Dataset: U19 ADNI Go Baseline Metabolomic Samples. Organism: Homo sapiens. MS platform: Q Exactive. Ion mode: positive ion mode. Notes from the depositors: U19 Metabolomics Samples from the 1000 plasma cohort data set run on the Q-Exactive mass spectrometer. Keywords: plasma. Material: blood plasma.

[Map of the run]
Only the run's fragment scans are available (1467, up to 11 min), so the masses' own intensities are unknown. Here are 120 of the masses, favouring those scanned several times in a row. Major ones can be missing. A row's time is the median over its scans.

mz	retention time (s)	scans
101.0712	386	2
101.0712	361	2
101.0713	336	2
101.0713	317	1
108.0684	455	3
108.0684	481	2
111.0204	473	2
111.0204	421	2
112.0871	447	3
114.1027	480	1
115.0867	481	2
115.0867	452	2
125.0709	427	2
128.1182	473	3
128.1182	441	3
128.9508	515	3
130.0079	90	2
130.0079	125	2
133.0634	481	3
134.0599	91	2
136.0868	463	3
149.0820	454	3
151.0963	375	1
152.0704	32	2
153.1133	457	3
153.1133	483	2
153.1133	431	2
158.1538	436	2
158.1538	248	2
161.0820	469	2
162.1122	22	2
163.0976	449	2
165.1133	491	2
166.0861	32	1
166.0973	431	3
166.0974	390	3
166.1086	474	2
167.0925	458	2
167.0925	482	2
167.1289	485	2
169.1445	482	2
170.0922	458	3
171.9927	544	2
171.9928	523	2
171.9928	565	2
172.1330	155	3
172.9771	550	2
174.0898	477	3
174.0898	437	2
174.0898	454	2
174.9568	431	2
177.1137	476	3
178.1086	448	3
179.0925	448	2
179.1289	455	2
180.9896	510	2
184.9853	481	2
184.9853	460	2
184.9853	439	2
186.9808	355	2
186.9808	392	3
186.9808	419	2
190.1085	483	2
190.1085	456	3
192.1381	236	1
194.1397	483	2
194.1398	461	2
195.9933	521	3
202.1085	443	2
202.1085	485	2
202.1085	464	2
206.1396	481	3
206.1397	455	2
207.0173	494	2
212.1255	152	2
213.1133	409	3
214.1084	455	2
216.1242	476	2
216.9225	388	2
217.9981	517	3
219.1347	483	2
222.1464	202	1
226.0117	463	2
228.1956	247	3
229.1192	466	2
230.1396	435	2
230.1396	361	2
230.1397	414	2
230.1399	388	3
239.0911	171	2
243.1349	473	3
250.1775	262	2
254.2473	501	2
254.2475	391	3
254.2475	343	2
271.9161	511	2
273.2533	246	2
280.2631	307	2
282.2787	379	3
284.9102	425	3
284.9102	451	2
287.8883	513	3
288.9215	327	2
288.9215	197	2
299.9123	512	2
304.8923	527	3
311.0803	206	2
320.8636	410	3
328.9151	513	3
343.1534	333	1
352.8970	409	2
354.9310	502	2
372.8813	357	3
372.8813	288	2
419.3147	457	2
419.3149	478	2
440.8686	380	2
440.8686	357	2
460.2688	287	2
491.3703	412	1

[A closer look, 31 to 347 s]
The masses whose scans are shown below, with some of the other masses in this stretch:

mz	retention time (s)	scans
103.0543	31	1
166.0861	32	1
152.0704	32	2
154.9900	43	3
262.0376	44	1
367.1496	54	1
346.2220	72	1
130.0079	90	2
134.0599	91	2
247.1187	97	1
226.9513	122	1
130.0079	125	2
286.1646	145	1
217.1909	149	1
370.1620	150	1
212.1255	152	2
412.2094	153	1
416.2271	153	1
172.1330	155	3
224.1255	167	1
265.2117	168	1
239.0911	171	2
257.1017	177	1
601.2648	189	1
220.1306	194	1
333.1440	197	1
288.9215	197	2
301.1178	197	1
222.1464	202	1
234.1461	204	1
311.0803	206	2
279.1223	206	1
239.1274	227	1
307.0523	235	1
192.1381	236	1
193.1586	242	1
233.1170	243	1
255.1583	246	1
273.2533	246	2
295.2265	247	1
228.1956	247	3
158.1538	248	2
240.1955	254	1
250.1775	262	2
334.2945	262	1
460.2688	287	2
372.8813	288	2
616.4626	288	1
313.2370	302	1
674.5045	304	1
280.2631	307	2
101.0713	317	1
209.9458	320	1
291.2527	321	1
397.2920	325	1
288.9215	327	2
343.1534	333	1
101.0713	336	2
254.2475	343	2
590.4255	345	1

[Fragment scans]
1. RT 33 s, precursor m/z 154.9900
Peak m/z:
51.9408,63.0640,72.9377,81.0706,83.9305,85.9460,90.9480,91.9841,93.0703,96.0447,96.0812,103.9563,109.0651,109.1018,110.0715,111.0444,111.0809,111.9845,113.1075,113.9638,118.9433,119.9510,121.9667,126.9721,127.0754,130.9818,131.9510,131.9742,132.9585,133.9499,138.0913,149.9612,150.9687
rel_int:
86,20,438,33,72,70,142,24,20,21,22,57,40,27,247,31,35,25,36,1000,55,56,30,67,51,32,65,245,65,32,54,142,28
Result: Reads as inorganic or metal-containing ion. (p = 0.80)

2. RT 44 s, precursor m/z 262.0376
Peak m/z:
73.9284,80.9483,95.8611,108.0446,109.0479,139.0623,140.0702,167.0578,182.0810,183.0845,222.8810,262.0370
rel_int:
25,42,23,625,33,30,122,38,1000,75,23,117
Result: Composition C9H12NO6S+; not identified further. (p = 1.00) Likely class: Organic sulfuric acids and derivatives.

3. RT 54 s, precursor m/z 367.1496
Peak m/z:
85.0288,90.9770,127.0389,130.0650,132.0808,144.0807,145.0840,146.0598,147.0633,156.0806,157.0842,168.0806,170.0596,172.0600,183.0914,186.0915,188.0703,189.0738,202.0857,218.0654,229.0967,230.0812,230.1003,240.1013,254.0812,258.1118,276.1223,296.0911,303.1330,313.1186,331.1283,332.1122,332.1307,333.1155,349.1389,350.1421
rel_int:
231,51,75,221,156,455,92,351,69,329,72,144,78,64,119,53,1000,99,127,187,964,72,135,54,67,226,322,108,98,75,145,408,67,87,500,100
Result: Fragment formulas: 229.0967 C13H13N2O2+, 188.0703 C11H10NO2+. Level 3: C17H22N2O7 | [M+H]+ | 1-beta-D-Glucopyranosyl-L-tryptophan or isomer | NC(Cc1cn(C2OC(CO)C(O)C(O)C2O)c2ccccc12)C(=O)O. Belongs to Nucleosides, nucleotides, and analogues > Nucleoside and nucleotide analogues.

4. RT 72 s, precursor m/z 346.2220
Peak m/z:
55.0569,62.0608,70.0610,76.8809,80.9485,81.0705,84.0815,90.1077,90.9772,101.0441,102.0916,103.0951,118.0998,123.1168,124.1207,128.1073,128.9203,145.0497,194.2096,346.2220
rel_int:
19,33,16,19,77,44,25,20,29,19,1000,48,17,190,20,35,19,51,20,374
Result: Likely formula C17H31NO6 ([M+H]+, ion C17H32NO6+). (p = 0.98).
Ranked candidates for C17H31NO6 [M+H]+:
- 0.16 CC1(C)CC(OC(=O)CCC(=O)OCCO)CC(C)(C)N1CCO (in silico)
- 0.05 CC1(C)CC(OCCOC(=O)CCC(=O)O)CC(C)(C)N1CCO (in silico)
- 0.79 something else

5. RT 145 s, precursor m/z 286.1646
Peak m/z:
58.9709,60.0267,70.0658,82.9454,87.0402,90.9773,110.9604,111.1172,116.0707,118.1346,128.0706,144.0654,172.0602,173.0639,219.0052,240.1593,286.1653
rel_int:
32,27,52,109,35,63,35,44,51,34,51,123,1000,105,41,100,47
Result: Likely formula C14H23NO5 ([M+H]+, ion C14H24NO5+). (p = 0.93) Likely class: Carboxylic acids and derivatives.

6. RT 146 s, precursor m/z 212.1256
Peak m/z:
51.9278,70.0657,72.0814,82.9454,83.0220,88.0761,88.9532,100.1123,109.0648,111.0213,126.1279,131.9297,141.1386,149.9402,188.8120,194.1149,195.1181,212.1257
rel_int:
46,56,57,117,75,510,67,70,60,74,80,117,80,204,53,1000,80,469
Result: Neutral losses: H2O to 194.1149. Low-mass fragments fit 126.1279 C8H16N+, 100.1123 C6H14N+, 88.0761 C4H10NO+. Ranked ion formulas (unconfirmed): C9H19NNaO3+, score 0.18. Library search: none.

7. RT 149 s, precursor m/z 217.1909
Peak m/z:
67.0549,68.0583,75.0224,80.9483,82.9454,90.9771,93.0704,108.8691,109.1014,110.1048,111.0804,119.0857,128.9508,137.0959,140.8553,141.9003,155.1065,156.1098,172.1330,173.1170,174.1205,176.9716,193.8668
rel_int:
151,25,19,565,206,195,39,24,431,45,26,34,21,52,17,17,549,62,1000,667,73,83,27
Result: Neutral losses: C2H7N to 172.1330. Tentative composition C11H25N2O2+. Another ion of the same compound would help confirm this. Much of the strong signal is not assigned to this ion.

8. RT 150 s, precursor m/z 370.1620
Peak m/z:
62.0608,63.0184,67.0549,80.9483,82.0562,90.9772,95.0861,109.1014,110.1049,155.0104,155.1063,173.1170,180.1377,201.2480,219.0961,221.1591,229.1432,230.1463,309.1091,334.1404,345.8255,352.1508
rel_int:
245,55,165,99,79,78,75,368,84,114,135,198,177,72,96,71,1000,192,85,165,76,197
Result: Neutral losses: H2O to 352.1508, 2 H2O to 334.1404, C2H8NO4P to 229.1432. Likely formula C14H28NO8P ([M+H]+, ion C14H29NO8P+). (p = 0.95) Likely class: Glycerophospholipids.

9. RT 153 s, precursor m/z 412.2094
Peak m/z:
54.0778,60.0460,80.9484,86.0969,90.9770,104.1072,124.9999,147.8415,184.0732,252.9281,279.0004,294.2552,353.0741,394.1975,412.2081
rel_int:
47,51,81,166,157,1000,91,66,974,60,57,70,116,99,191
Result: A weak lead: LPC 9:1;O, C17H34NO8P, [M+H]+. (p = 0.73)

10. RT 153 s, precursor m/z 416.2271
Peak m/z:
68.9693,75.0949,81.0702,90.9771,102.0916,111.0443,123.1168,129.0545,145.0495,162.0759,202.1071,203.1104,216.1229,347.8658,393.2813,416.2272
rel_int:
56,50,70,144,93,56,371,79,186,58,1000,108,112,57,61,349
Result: Fragments: 202.1071 C9H16NO4+, 123.1168 C9H15+. Likely formula C20H33NO8 ([M+H]+, ion C20H34NO8+). (p = 0.91).
Ranked candidates for C20H33NO8 [M+H]+:
- 0.21 COC(=O)CCC(=O)OC1CC(C)(C)N(CCOC(=O)CCC(=O)O)C(C)(C)C1 (in silico)
- 0.79 something else

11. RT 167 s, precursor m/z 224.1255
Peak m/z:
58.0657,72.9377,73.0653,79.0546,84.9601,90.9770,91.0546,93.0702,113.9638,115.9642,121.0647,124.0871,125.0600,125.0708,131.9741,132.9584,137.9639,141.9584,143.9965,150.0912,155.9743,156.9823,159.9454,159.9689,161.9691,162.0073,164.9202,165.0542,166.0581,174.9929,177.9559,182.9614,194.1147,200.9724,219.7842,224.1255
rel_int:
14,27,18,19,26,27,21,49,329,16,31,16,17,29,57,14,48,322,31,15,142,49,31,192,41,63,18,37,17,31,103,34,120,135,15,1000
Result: Neutral losses: CH2O to 194.1147. Composition C10H19NNaO3+; not identified further. Another ion of the same compound would help confirm this. Much of the strong signal is not assigned to this ion.

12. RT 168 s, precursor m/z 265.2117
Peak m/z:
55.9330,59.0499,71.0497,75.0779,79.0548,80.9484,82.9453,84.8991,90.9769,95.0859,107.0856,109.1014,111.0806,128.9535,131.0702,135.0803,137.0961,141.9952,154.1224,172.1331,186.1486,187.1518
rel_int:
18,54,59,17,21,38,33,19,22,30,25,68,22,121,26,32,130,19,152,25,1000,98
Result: Tentative composition C12H29N2O4+. Another ion of the same compound would help confirm this. (p = 0.60)

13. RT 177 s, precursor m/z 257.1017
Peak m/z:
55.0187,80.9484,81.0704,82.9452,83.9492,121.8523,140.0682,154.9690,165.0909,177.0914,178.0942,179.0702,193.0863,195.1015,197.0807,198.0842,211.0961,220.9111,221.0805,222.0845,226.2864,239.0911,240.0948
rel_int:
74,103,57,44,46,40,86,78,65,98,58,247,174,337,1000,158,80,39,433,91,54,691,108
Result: Peaks explained: 239.0911 C12H15O5+, 221.0805 C12H13O4+, 197.0807 C10H13O4+. Likely formula C12H16O6 ([M+H]+, ion C12H17O6+). (p = 0.82)

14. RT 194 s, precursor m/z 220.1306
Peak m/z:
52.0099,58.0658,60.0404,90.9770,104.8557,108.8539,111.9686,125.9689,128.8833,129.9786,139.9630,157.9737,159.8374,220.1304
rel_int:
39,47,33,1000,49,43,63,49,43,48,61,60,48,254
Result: Tentative composition C11H19NNaO2+. Another ion of the same compound would help confirm this. Much of the strong signal is not assigned to this ion.

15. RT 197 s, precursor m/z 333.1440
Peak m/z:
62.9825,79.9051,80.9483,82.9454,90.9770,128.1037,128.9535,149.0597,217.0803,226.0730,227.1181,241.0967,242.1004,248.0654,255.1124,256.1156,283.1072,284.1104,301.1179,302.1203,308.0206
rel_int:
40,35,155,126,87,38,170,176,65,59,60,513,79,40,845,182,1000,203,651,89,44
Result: Peaks explained: 301.1179 C16H17N2O4+, 283.1072 C16H15N2O3+, 255.1124 C15H15N2O2+, 241.0967 C14H13N2O2+. Likely formula C17H20N2O5 ([M+H]+, ion C17H21N2O5+). (p = 0.93)

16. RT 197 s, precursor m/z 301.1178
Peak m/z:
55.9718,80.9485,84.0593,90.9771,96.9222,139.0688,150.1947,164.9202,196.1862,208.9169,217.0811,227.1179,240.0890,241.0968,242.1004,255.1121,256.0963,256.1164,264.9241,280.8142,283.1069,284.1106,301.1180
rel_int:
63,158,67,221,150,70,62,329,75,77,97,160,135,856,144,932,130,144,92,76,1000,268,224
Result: Composition C16H17N2O4+; not identified further. Possibly formed in the source. (p = 0.95)

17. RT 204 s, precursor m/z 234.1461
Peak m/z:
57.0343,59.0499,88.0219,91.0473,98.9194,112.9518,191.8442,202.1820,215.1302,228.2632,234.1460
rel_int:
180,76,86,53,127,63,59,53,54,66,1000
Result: Composition C12H21NNaO2+; not identified further. Another ion of the same compound would help confirm this.

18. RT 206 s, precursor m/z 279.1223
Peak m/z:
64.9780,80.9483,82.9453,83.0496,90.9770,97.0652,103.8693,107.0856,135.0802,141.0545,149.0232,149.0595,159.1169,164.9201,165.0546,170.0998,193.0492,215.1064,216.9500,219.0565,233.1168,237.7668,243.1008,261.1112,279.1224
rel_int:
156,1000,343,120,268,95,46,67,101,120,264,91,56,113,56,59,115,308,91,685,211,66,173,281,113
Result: Neutral losses: H2O to 261.1112, 2 H2O to 243.1008, CH2O2 to 233.1168, CH2O2 + H2O to 215.1064. Tentative composition C15H19O5+.

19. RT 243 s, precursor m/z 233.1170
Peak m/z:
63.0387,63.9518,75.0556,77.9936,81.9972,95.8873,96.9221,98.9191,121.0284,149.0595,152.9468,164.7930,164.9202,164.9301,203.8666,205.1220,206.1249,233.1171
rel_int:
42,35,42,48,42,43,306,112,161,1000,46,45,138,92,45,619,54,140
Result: Neutral losses: CO to 205.1220. Tentative composition C14H17O3+. This spectrum alone may not be enough to confirm it. (p = 0.84).
Ranked candidates for C14H18O4 [M+H-H2O]+:
- 0.34 5-(4-ethoxyphenyl)-3-methyl-5-oxopentanoic acid, CCOc1ccc(C(=O)CC(C)CC(=O)O)cc1
- 0.66 something else

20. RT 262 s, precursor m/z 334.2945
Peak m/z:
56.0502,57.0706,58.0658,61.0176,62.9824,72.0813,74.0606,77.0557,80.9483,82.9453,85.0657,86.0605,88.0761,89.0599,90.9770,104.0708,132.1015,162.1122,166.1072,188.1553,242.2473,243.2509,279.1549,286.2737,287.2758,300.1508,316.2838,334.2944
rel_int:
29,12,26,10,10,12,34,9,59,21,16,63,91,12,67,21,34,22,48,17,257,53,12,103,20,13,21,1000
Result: Likely formula C18H39NO4 ([M+H]+, ion C18H40NO4+). (p = 0.91). Likely class: Organonitrogen compounds.
Ranked candidates for C18H39NO4 [M+H]+:
- 0.12 CCCCCCCCCCCC[N+]([O-])(CCO)CCOCCO (in silico)
- 0.11 3-[2,3-dihydroxypropyl(dodecyl)amino]propane-1,2-diol, CCCCCCCCCCCCN(CC(O)CO)CC(O)CO
- 0.77 something else

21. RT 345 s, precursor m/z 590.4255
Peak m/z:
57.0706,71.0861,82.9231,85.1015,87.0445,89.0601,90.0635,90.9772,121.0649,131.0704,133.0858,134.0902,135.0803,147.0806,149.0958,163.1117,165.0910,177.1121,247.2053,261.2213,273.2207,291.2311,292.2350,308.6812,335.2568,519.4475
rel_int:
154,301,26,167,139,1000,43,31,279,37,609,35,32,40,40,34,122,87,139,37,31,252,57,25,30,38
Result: Likely formula C31H56O9 ([M+NH4]+, ion C31H60NO9+). (p = 0.97). Likely class: Phenol ethers.
Ranked candidates for C31H56O9 [M+NH4]+:
- 0.42 CCCCCCCCCc1ccc(OCCOCCOCCOCCOCCOCCOCCOCCO)cc1
- 0.07 CCCCCCC(C)(C)c1ccc(OCCOCCOCCOCCOCCOCCOCCOCCO)cc1
- 0.03 CCC(C)CCC(CC)c1ccc(OCCOCCOCCOCCOCCOCCOCCOCCO)cc1
- 0.48 something else

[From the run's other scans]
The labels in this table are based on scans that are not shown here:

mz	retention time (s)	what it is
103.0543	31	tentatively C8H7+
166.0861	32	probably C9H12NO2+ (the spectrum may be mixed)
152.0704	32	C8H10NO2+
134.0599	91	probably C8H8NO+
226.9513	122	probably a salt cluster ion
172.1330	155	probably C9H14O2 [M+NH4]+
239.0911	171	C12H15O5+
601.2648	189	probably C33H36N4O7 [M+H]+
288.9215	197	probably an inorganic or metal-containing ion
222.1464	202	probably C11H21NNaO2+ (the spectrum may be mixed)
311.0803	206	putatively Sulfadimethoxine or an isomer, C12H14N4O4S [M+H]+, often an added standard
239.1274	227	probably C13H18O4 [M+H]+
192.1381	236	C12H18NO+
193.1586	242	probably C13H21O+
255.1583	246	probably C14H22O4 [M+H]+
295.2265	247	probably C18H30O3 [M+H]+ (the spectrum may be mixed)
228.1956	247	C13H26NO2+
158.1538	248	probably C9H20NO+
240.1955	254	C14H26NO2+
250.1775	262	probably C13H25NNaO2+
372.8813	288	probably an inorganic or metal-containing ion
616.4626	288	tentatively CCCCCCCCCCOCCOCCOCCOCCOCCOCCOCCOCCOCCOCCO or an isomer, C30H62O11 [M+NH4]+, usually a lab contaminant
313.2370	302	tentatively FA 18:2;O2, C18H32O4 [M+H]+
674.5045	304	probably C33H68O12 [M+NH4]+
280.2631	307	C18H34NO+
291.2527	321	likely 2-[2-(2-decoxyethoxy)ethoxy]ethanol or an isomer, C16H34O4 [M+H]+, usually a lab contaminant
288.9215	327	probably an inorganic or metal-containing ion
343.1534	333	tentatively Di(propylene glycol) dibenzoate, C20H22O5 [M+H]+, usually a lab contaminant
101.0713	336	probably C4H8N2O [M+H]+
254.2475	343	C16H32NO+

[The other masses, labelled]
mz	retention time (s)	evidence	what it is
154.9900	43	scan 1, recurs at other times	probably an inorganic or metal-containing ion (perhaps background, or a peak's tail)
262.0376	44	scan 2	C9H12NO6S+
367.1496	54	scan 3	tentatively 1-beta-D-Glucopyranosyl-L-tryptophan or an isomer, C17H22N2O7 [M+H]+
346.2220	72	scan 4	probably C17H31NO6 [M+H]+
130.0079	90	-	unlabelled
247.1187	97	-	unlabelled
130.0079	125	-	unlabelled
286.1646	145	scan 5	probably C14H23NO5 [M+H]+
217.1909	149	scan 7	tentatively C11H25N2O2+ (the spectrum may be mixed)
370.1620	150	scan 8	probably C14H28NO8P [M+H]+
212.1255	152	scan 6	unlabelled
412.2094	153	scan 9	tentatively LPC 9:1;O, C17H34NO8P [M+H]+
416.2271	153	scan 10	probably C20H33NO8 [M+H]+
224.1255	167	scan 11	probably C10H19NNaO3+ (the spectrum may be mixed)
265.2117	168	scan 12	tentatively C12H29N2O4+
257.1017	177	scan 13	probably C12H16O6 [M+H]+
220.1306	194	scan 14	tentatively C11H19NNaO2+ (the spectrum may be mixed)
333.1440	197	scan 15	probably C17H20N2O5 [M+H]+
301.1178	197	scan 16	probably C16H17N2O4+
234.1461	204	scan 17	probably C12H21NNaO2+
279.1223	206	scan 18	tentatively C15H19O5+
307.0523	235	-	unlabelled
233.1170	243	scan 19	tentatively C14H17O3+
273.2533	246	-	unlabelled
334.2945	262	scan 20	probably C18H39NO4 [M+H]+
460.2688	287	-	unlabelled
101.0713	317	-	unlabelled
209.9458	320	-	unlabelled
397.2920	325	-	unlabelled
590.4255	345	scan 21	probably C31H56O9 [M+NH4]+